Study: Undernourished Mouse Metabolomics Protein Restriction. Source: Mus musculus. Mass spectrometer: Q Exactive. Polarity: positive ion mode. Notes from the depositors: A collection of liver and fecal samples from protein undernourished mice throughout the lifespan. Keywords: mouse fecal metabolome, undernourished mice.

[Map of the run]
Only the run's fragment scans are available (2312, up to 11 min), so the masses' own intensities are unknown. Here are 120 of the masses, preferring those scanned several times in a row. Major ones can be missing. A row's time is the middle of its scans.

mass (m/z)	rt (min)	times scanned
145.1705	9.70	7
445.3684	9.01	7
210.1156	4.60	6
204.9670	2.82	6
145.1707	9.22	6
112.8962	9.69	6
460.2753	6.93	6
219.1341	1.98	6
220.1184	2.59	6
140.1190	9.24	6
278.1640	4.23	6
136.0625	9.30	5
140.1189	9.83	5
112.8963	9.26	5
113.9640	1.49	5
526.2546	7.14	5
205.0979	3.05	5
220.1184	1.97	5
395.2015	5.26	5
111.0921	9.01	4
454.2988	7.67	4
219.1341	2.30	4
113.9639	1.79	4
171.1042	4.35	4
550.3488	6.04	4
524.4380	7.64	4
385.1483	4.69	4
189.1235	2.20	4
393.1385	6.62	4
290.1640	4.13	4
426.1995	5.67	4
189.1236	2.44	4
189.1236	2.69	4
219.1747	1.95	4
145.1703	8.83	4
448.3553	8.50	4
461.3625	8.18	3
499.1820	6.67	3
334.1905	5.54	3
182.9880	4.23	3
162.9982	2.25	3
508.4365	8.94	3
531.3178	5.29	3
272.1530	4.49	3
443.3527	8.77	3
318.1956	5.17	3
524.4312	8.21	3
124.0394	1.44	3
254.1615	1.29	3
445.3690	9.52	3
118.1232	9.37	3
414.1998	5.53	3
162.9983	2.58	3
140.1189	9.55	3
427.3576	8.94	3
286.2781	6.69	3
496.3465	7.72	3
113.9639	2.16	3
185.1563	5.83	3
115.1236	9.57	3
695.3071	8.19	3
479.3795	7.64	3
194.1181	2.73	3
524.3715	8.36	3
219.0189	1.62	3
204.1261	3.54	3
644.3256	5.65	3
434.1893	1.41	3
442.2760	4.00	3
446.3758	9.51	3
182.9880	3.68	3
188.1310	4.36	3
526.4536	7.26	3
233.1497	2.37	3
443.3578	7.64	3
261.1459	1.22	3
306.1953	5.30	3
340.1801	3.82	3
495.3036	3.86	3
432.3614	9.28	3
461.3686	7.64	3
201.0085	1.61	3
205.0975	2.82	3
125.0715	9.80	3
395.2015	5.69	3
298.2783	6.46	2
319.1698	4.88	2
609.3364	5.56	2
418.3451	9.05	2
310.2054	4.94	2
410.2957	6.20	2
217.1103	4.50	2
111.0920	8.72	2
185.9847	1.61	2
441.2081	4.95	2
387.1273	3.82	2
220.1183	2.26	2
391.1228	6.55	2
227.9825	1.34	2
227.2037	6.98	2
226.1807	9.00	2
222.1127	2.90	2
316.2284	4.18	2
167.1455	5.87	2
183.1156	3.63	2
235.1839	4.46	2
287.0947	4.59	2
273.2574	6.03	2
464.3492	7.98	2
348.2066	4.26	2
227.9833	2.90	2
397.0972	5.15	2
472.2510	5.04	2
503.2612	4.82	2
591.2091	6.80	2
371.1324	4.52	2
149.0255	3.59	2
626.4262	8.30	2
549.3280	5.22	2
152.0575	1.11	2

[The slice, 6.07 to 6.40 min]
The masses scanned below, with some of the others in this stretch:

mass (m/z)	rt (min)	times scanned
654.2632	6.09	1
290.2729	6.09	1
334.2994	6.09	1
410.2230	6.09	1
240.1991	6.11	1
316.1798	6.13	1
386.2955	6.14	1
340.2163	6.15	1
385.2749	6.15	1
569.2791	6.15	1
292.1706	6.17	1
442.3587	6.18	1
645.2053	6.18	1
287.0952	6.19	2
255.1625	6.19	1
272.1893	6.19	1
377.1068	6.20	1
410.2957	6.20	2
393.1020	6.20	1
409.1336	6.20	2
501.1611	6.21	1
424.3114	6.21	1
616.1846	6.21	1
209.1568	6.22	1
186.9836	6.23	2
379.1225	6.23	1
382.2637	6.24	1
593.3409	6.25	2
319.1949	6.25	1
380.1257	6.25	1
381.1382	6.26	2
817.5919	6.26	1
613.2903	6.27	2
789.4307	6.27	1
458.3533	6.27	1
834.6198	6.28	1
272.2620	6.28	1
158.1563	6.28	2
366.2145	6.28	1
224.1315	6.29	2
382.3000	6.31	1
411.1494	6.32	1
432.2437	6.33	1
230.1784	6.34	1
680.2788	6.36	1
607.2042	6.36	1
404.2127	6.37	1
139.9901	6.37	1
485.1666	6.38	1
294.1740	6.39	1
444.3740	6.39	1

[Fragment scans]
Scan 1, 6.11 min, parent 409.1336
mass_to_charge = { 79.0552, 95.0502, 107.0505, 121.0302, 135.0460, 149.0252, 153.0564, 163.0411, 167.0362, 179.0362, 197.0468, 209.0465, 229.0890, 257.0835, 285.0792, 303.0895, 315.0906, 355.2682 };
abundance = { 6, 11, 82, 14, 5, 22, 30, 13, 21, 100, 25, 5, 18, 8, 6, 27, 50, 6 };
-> C23H21O7+; most likely C23H20O7 as [M+H]+. No structure assigned. This scan alone may not settle the call.
Annotated peaks:
303.0895 C16H15O6+
285.0792 C16H13O5+
257.0835 C15H13O4+
209.0465 C10H9O5+
197.0468 C9H9O5+
179.0362 C9H7O4+
153.0564 C8H9O3+
149.0252 C8H5O3+
135.0460 C8H7O2+
121.0302 C7H5O2+
107.0505 C7H7O+
95.0502 C6H7O+
79.0552 C6H7+

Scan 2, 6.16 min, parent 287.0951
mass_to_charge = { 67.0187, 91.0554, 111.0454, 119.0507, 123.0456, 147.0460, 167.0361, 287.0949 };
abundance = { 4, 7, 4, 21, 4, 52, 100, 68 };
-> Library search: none. Candidate ion formulas, none certain: C13H19O5S+, score 0.55. If right, neutral C13H18O5S, [M+H]+. If C13H19O5S+: peaks explained: 111.0454 C6H7O2+, 91.0554 C7H7+, 67.0187 C4H3O+.

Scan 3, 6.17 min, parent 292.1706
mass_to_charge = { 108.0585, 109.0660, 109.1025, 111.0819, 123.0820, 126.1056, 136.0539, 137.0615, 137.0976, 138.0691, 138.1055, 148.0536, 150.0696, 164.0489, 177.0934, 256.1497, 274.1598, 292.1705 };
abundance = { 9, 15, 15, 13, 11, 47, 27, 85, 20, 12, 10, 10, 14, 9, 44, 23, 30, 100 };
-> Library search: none. No formula scored well. Losses from the precursor: H2O to 274.1598, 2 H2O to 256.1497. Small ions: 109.1025 C8H13+.

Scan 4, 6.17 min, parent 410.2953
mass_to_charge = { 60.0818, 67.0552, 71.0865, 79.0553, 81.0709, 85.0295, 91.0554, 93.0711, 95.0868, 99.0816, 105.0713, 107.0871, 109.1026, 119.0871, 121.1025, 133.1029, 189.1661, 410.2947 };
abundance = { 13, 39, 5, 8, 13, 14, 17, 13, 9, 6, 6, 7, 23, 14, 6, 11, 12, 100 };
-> C23H40NO5+; most likely C23H39NO5 as [M+H]+. No structure assigned. This scan alone may not settle the call.
Annotated peaks:
410.2947 C23H40NO5+ (precursor)
189.1661 C14H21+
133.1029 C10H13+
121.1025 C9H13+
119.0871 C9H11+
109.1026 C8H13+
107.0871 C8H11+
105.0713 C8H9+
99.0816 C6H11O+
95.0868 C7H11+
93.0711 C7H9+
91.0554 C7H7+
85.0295 C4H5O2+
81.0709 C6H9+
79.0553 C6H7+
71.0865 C5H11+
67.0552 C5H7+
60.0818 C3H10N+

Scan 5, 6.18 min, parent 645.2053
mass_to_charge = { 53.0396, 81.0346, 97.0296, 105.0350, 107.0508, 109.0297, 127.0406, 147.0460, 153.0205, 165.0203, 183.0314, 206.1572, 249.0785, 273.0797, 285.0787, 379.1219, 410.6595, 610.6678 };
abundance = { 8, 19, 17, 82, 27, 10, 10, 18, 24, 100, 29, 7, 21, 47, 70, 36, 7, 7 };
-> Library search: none. No formula scored well. Small ions: 53.0396 C4H5+.

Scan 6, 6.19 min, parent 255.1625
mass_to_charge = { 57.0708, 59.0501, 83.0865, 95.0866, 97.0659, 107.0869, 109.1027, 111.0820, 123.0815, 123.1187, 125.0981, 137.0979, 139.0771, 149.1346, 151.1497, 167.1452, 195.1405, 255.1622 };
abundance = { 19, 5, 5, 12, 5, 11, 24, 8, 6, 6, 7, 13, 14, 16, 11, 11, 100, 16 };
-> C14H23O4+; most likely C14H22O4 as [M+H]+. No structure assigned.
Annotated peaks:
255.1622 C14H23O4+ (precursor)
195.1405 C12H19O2+
167.1452 C11H19O+
151.1497 C11H19+
149.1346 C11H17+
139.0771 C8H11O2+
137.0979 C9H13O+
125.0981 C8H13O+
123.1187 C9H15+
123.0815 C8H11O+
111.0820 C7H11O+
109.1027 C8H13+
107.0869 C8H11+
97.0659 C6H9O+
95.0866 C7H11+
83.0865 C6H11+
59.0501 C3H7O+
57.0708 C4H9+

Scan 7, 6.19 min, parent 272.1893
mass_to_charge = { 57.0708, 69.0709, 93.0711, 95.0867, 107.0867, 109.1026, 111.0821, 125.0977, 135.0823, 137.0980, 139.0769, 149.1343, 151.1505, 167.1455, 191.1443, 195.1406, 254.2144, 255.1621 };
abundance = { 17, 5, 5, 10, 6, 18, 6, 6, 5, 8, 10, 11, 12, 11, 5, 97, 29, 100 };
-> Appears at about the same time as scan 6, and together they fit one molecule, C14H22O4, as [M+H]+ there and [M+NH4]+ here. That would make the ion C14H26NO4+.

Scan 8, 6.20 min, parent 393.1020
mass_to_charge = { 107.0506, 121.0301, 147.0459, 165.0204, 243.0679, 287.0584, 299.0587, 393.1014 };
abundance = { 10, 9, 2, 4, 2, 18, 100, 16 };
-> C22H17O7+; most likely C22H16O7 as [M+H]+. No structure assigned. This scan alone may not settle the call.
Annotated peaks:
393.1014 C22H17O7+ (precursor)
299.0587 C16H11O6+
287.0584 C15H11O6+
121.0301 C7H5O2+
107.0506 C7H7O+

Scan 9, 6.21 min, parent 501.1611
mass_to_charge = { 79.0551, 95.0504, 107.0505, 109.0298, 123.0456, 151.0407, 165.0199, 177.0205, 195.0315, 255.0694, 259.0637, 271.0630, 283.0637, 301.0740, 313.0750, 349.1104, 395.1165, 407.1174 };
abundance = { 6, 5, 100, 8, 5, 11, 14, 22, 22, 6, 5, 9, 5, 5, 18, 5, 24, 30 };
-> C29H25O8+; most likely C29H24O8 as [M+H]+. No structure assigned. This scan alone may not settle the call.
Annotated peaks:
407.1174 C23H19O7+
395.1165 C22H19O7+
349.1104 C21H17O5+
301.0740 C16H13O6+
283.0637 C16H11O5+
271.0630 C15H11O5+
177.0205 C9H5O4+
165.0199 C8H5O4+
151.0407 C8H7O3+
123.0456 C7H7O2+
109.0298 C6H5O2+
107.0505 C7H7O+
95.0504 C6H7O+
79.0551 C6H7+

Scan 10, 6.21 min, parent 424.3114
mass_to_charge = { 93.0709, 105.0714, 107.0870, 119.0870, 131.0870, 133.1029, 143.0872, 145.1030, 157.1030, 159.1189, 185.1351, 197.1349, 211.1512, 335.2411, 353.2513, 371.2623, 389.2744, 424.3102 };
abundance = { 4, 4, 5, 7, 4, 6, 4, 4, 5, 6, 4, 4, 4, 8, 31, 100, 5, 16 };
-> C24H42NO5+; most likely C24H38O5 as [M+NH4]+. No structure assigned. Likely class: Steroids and steroid derivatives. This scan alone may not settle the call.
Annotated peaks:
424.3102 C24H42NO5+ (precursor)
371.2623 C24H35O3+
353.2513 C24H33O2+
335.2411 C24H31O+
197.1349 C15H17+
159.1189 C12H15+
157.1030 C12H13+
145.1030 C11H13+
133.1029 C10H13+
119.0870 C9H11+
107.0870 C8H11+
105.0714 C8H9+
Candidates for C24H38O5 [M+NH4]+, with the chance of each:
3-Dehydrocholic acid, CC(CCC(=O)O)C1CCC2C3C(O)CC4CC(=O)CCC4(C)C3CC(O)C12C (39%)
CC(CCC(=O)O)C1CCC2C3CCC4CC(O)CC(=O)C4(C)C3CC(O)C12C (6%)
6beta,12alpha-Dihydroxy-3-oxo-5beta-cholan-24-oic Acid, CC(CCC(=O)O)C1CCC2C3CC(O)C4CC(=O)CCC4(C)C3CC(O)C12C (4%)
not listed (51%)

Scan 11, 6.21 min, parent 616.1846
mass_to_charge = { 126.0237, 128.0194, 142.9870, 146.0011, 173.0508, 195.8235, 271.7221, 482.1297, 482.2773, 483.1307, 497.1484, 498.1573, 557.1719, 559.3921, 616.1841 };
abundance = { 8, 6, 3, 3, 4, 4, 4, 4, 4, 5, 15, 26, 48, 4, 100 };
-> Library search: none. Candidate ion formulas, none certain: C30H34NO11S+, score 0.10.

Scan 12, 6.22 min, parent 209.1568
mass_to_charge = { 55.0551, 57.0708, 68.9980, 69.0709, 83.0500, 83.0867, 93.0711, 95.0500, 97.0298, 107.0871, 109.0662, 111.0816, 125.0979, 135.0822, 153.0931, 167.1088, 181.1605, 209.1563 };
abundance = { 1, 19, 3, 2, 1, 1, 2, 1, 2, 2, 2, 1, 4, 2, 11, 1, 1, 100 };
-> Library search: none. No formula scored well. Losses from the precursor: C4H8 to 153.0931. Small ions: 125.0979 C8H13O+, 107.0871 C8H11+, 93.0711 C7H9+, 83.0867 C6H11+, 69.0709 C5H9+, 57.0708 C4H9+, 55.0551 C4H7+.

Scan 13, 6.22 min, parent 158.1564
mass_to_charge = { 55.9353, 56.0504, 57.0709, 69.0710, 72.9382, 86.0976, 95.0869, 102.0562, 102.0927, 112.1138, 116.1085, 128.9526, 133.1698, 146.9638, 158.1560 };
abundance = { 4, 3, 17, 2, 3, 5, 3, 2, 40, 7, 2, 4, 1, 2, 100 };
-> C9H20NO+; most likely C9H19NO as [M+H]+. No structure assigned. This scan alone may not settle the call.
Annotated peaks:
158.1560 C9H20NO+ (precursor)
116.1085 C6H14NO+
112.1138 C7H14N+
102.0927 C5H12NO+
95.0869 C7H11+
86.0976 C5H12N+
69.0710 C5H9+
57.0709 C4H9+
56.0504 C3H6N+
Candidates for C9H19NO [M+H]+, with the chance of each:
N,N-dibutylformamide, CCCCN(C=O)CCCC (10%)
not listed (90%)

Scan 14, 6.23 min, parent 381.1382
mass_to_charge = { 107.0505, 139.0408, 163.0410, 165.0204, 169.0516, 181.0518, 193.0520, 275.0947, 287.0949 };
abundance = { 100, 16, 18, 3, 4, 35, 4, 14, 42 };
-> C22H21O6+; most likely C22H20O6 as [M+H]+. No structure assigned. This scan alone may not settle the call.
Annotated peaks:
287.0949 C16H15O5+
275.0947 C15H15O5+
193.0520 C10H9O4+
181.0518 C9H9O4+
163.0410 C9H7O3+
139.0408 C7H7O3+
107.0505 C7H7O+
Candidates for C22H20O6 [M+H]+, with the chance of each:
O=C(CCc1ccc(O)cc1)c1c(O)cc(O)c(Cc2ccccc2O)c1O (in silico) (14%)
CC(=O)c1c(O)c(Cc2ccccc2O)c(O)c(Cc2ccccc2O)c1O (3%)
not listed (83%)

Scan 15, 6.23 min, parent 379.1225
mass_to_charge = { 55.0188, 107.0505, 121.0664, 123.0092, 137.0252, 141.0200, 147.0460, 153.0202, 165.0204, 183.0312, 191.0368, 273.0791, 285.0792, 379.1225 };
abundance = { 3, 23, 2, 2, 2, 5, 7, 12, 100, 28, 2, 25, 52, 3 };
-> C22H19O6+; most likely C22H18O6 as [M+H]+. No structure assigned. This scan alone may not settle the call.
Annotated peaks:
379.1225 C22H19O6+ (precursor)
285.0792 C16H13O5+
273.0791 C15H13O5+
183.0312 C8H7O5+
165.0204 C8H5O4+
153.0202 C7H5O4+
147.0460 C9H7O2+
141.0200 C6H5O4+
107.0505 C7H7O+
Candidates for C22H18O6 [M+H]+, with the chance of each:
Phelligrin A, O=C1CC(c2ccc(O)cc2)Oc2cc(O)c(Cc3ccccc3O)c(O)c21 (13%)
O=C1CC(c2ccc(O)cc2)Oc2c(Cc3ccc(O)cc3)c(O)cc(O)c21 (4%)
O=C1CC(c2ccc(O)cc2)Oc2c(Cc3ccccc3O)c(O)cc(O)c21 (in silico) (3%)
not listed (80%)

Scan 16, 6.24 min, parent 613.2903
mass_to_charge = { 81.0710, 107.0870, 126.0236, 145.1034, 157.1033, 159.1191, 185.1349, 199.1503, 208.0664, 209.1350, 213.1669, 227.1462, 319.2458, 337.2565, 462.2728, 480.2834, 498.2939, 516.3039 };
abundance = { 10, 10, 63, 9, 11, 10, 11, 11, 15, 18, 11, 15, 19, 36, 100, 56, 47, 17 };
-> [M+NH4]+ of C26H45NO10S2; a weak lead is 3-Sulfocholyltaurine, CC(CCC(=O)NCCS(=O)(=O)O)C1CCC2C3C(O)CC4CC(OS(=O)(=O)O)CCC4(C)C3CC(O)C12C or something close to it.
Annotated peaks:
498.2939 C23H48NO6S2+
227.1462 C13H23OS+
213.1669 C13H25S+
159.1191 C9H19S+
145.1034 C8H17S+
126.0236 C2H8NO3S+
107.0870 C8H11+
81.0710 C6H9+
Candidates for C26H45NO10S2 [M+NH4]+, with the chance of each:
3-Sulfocholyltaurine, CC(CCC(=O)NCCS(=O)(=O)O)C1CCC2C3C(O)CC4CC(OS(=O)(=O)O)CCC4(C)C3CC(O)C12C (26%)
CC(CCC(=O)NCCS(=O)(=O)O)C1CCC2C3C(OS(=O)(=O)O)CC4CC(O)CCC4(C)C3CC(O)C12C (16%)
not listed (58%)

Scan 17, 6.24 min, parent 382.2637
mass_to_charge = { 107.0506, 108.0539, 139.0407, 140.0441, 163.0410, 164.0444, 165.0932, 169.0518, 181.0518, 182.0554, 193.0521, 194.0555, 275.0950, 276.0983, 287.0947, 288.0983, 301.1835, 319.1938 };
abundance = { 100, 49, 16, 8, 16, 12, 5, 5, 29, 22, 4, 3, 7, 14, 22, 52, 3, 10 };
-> Ion formula C21H36NO5+; adduct and structure open. This scan alone may not settle the call.

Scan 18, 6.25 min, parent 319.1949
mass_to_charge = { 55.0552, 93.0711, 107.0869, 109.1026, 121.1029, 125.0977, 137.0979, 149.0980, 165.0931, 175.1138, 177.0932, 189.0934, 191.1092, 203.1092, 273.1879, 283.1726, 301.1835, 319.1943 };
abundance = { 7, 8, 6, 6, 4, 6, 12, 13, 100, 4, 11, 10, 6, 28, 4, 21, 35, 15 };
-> C19H27O4+; most likely C19H26O4 as [M+H]+. No structure assigned. This scan alone may not settle the call.
Annotated peaks:
319.1943 C19H27O4+ (precursor)
301.1835 C19H25O3+
283.1726 C19H23O2+
273.1879 C18H25O2+
203.1092 C13H15O2+
191.1092 C12H15O2+
189.0934 C12H13O2+
177.0932 C11H13O2+
175.1138 C12H15O+
165.0931 C10H13O2+
149.0980 C10H13O+
137.0979 C9H13O+
125.0977 C8H13O+
121.1029 C9H13+
109.1026 C8H13+
107.0869 C8H11+
93.0711 C7H9+
55.0552 C4H7+

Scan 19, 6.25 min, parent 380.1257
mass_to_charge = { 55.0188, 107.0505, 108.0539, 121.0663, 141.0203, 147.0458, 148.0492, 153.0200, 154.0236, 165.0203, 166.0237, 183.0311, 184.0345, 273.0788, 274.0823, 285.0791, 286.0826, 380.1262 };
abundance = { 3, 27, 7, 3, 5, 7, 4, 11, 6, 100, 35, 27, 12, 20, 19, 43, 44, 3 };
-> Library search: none. Candidate ion formulas, none certain: C20H18N3O5+, score 0.22.

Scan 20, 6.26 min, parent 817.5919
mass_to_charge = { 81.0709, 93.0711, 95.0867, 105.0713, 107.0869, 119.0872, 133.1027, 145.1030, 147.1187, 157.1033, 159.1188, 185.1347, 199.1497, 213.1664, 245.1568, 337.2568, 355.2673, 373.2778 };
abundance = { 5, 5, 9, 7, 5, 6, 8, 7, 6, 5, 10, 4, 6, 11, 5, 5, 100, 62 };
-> Ion formula C48H81O10+; adduct and structure open. This scan alone may not settle the call.
Annotated peaks:
373.2778 C24H37O3+
355.2673 C24H35O2+
245.1568 C16H21O2+
213.1664 C16H21+
199.1497 C15H19+
185.1347 C14H17+
159.1188 C12H15+
147.1187 C11H15+
145.1030 C11H13+
133.1027 C10H13+
119.0872 C9H11+
107.0869 C8H11+
105.0713 C8H9+
95.0867 C7H11+
93.0711 C7H9+
81.0709 C6H9+

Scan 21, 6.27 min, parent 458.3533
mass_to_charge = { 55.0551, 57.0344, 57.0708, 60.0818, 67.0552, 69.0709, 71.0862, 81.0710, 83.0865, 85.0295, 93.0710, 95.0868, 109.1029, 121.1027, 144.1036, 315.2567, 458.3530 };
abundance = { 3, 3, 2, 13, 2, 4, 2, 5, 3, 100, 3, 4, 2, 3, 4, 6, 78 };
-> Tentatively the lipid CAR 18:1;O2 (C25H47NO6, [M+H]+). This scan alone may not settle the call.
Annotated peaks:
458.3530 C25H48NO6+ (precursor)
315.2567 C18H35O4+
144.1036 C7H14NO2+
95.0868 C7H11+
85.0295 C4H5O2+
81.0710 C6H9+
60.0818 C3H10N+

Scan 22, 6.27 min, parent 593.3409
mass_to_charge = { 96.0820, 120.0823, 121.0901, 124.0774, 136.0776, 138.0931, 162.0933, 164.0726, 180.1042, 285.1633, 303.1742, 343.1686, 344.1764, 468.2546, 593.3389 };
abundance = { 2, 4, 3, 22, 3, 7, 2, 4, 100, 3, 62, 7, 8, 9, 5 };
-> Likely Urobilinogen, CCC1=C(C)C(Cc2[nH]c(Cc3[nH]c(CC4NC(=O)C(C)=C4CC)c(C)c3CCC(=O)O)c(CCC(=O)O)c2C)NC1=O (C33H44N4O6, [M+H]+).
Annotated peaks:
593.3389 C33H45N4O6+ (precursor)
344.1764 C22H22N3O+
180.1042 C10H14NO2+
164.0726 C9H10NO2+
138.0931 C8H12NO+
124.0774 C7H10NO+
120.0823 C8H10N+
Candidates for C33H44N4O6 [M+H]+, with the chance of each:
Urobilinogen, CCC1=C(C)C(Cc2[nH]c(Cc3[nH]c(CC4NC(=O)C(C)=C4CC)c(C)c3CCC(=O)O)c(CCC(=O)O)c2C)NC1=O (71%)
CCC1=C(C)C(Cc2[nH]c(Cc3[nH]c(CC4NC(=O)C(CC)=C4C)c(C)c3CCC(=O)O)c(CCC(=O)O)c2C)NC1=O (6%)
not listed (23%)

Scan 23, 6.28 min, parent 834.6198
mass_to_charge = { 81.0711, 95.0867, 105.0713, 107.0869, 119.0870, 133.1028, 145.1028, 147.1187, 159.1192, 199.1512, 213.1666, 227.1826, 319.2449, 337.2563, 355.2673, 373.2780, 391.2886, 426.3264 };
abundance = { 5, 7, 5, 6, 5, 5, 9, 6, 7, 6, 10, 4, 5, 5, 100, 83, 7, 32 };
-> [2M+NH4]+ of C24H40O5; best candidate, uncertain: cholic acid, CC(CCC(=O)O)C1CCC2C3C(O)CC4CC(O)CCC4(C)C3CC(O)C12C. Likely class: Steroids and steroid derivatives. This ion alone may not settle the call.
Annotated peaks:
426.3264 C24H44NO5+
355.2673 C24H35O2+
213.1666 C16H21+
147.1187 C11H15+
145.1028 C11H13+
133.1028 C10H13+
119.0870 C9H11+
107.0869 C8H11+
105.0713 C8H9+
95.0867 C7H11+
81.0711 C6H9+

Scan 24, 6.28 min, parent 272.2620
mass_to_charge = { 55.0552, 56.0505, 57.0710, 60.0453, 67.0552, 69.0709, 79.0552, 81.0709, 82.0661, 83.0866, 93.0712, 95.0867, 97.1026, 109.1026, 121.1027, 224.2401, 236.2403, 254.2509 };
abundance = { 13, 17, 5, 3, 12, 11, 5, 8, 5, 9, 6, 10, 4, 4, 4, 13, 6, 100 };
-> Best ion formula, uncertain: C16H34NO2+. This scan alone may not settle the call.
Annotated peaks:
254.2509 C16H32NO+
236.2403 C16H30N+
224.2401 C15H30N+
109.1026 C8H13+
95.0867 C7H11+
93.0712 C7H9+
83.0866 C6H11+
82.0661 C5H8N+
81.0709 C6H9+
79.0552 C6H7+
69.0709 C5H9+
67.0552 C5H7+
57.0710 C4H9+
56.0505 C3H6N+
55.0552 C4H7+
Candidates for C16H33NO2 [M+H]+, with the chance of each:
3-dehydrohexadecasphinganine, CCCCCCCCCCCCCC(=O)C(N)CO (8%)
CCCCCCCCCCC1CCC(O)C(CO)N1 (in silico) (4%)
2-dodecyl-4-(hydroxymethyl)azetidin-3-ol, CCCCCCCCCCCCC1NC(CO)C1O (3%)
not listed (85%)

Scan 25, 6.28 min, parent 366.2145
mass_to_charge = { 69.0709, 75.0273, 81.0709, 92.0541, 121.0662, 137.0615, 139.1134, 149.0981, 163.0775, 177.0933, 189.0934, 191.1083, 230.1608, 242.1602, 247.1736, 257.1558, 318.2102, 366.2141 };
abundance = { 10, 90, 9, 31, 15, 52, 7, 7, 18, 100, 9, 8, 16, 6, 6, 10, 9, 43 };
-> C20H32NO3S+; most likely C20H31NO3S as [M+H]+. No structure assigned. This scan alone may not settle the call.
Annotated peaks:
366.2141 C20H32NO3S+ (precursor)
247.1736 C13H27O2S+
242.1602 C13H24NOS+
163.0775 C7H15O2S+
139.1134 C9H15O+
121.0662 C8H9O+
92.0541 C3H10NS+
81.0709 C6H9+
75.0273 C3H7S+
69.0709 C5H9+
Candidates for C20H31NO3S [M+H]+, with the chance of each:
CSCCNC(=O)C(C)CCCC1(C)CCc2cc(O)cc(C)c2O1 (in silico) (12%)
not listed (88%)

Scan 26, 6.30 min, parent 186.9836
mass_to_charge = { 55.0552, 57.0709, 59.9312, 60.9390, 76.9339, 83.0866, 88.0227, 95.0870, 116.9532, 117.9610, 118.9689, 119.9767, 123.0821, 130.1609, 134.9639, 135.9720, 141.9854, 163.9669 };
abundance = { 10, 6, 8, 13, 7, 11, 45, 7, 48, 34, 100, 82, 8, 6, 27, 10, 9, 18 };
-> Likely inorganic or metal-containing ion.

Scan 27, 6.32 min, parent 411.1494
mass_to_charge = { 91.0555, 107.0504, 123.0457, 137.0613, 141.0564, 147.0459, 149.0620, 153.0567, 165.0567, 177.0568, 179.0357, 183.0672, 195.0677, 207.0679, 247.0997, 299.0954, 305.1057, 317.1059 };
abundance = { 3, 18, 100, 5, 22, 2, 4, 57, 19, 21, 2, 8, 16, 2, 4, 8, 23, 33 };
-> C23H23O7+; most likely C23H22O7 as [M+H]+. No structure assigned. Likely class: Diarylheptanoids.
Annotated peaks:
317.1059 C17H17O6+
305.1057 C16H17O6+
195.0677 C10H11O4+
183.0672 C9H11O4+
177.0568 C10H9O3+
165.0567 C9H9O3+
153.0567 C8H9O3+
141.0564 C7H9O3+
137.0613 C8H9O2+
123.0457 C7H7O2+
107.0504 C7H7O+

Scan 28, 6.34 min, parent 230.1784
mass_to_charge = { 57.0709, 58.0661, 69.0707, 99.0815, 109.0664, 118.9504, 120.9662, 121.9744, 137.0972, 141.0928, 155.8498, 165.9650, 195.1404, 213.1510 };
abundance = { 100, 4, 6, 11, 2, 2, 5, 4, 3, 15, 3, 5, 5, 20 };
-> C12H24NO3+; most likely C12H20O3 as [M+NH4]+. No structure assigned. This scan alone may not settle the call.
Annotated peaks:
213.1510 C12H21O3+
195.1404 C12H19O2+
141.0928 C8H13O2+
99.0815 C6H11O+
69.0707 C5H9+
57.0709 C4H9+

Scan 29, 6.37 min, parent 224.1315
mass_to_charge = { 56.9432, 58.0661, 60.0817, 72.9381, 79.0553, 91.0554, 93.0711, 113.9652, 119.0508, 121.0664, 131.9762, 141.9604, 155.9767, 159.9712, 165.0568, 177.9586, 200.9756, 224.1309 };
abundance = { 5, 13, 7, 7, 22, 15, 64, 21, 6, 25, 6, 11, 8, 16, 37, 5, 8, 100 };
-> Ion formula C12H18NO3+; adduct and structure open. This scan alone may not settle the call.
Annotated peaks:
224.1309 C12H18NO3+ (precursor)
121.0664 C8H9O+
119.0508 C8H7O+
93.0711 C7H9+
91.0554 C7H7+
79.0553 C6H7+
60.0817 C3H10N+
58.0661 C3H8N+

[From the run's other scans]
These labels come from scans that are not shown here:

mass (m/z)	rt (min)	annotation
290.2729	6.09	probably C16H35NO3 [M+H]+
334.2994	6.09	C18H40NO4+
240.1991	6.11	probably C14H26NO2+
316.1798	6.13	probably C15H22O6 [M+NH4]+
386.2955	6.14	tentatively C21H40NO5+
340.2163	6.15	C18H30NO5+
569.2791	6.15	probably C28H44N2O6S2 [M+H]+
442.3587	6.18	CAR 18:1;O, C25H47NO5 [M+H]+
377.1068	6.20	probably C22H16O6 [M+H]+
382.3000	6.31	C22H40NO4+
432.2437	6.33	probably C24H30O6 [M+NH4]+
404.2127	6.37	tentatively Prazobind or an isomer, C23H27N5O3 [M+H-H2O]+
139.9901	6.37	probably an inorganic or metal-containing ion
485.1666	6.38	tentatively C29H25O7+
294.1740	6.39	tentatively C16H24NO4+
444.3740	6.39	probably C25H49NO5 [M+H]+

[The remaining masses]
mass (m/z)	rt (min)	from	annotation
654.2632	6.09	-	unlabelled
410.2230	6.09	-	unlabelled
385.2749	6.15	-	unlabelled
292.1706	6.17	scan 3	unlabelled
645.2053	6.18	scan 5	unlabelled
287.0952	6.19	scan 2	unlabelled
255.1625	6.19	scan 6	probably C14H22O4 [M+H]+
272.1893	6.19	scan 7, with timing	probably [M+NH4]+ of the molecule that gives 255.1625 (C14H22O4)
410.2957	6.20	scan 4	probably C23H39NO5 [M+H]+
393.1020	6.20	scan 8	probably C22H16O7 [M+H]+
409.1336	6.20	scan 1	probably C23H20O7 [M+H]+
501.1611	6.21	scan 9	probably C29H24O8 [M+H]+
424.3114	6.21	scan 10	probably C24H38O5 [M+NH4]+
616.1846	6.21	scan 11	unlabelled
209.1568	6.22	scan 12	unlabelled
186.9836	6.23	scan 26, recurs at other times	probably an inorganic or metal-containing ion (perhaps background, or a peak's tail)
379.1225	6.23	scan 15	probably C22H18O6 [M+H]+
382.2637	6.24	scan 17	probably C21H36NO5+
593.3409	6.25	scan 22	likely Urobilinogen, C33H44N4O6 [M+H]+
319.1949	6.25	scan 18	probably C19H26O4 [M+H]+
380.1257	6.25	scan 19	unlabelled
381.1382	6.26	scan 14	probably C22H20O6 [M+H]+
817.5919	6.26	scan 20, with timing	probably [2M+H]+ of the molecule that gives 834.6198 (tentatively cholic acid)
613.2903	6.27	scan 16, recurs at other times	tentatively 3-Sulfocholyltaurine or an isomer, C26H45NO10S2 [M+NH4]+ (perhaps background, or a peak's tail)
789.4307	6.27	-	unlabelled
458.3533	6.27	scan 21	tentatively CAR 18:1;O2, C25H47NO6 [M+H]+
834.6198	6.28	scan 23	tentatively cholic acid, C24H40O5 [2M+NH4]+
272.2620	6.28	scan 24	tentatively C16H34NO2+
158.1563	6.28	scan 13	probably C9H19NO [M+H]+
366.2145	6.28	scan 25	probably C20H31NO3S [M+H]+
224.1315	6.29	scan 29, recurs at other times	probably C12H18NO3+ (perhaps background, or a peak's tail)
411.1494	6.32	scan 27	probably C23H22O7 [M+H]+
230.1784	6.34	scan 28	probably C12H20O3 [M+NH4]+
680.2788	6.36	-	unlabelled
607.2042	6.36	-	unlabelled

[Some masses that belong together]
- At 6.19 min, 2 masses probably come from one molecule, C14H22O4: 255.1625 [M+H]+ and 272.1893 [M+NH4]+.
- At 6.28 min, 2 masses probably come from one molecule, tentatively cholic acid (C24H40O5): 834.6198 [2M+NH4]+ and 817.5919 [2M+H]+.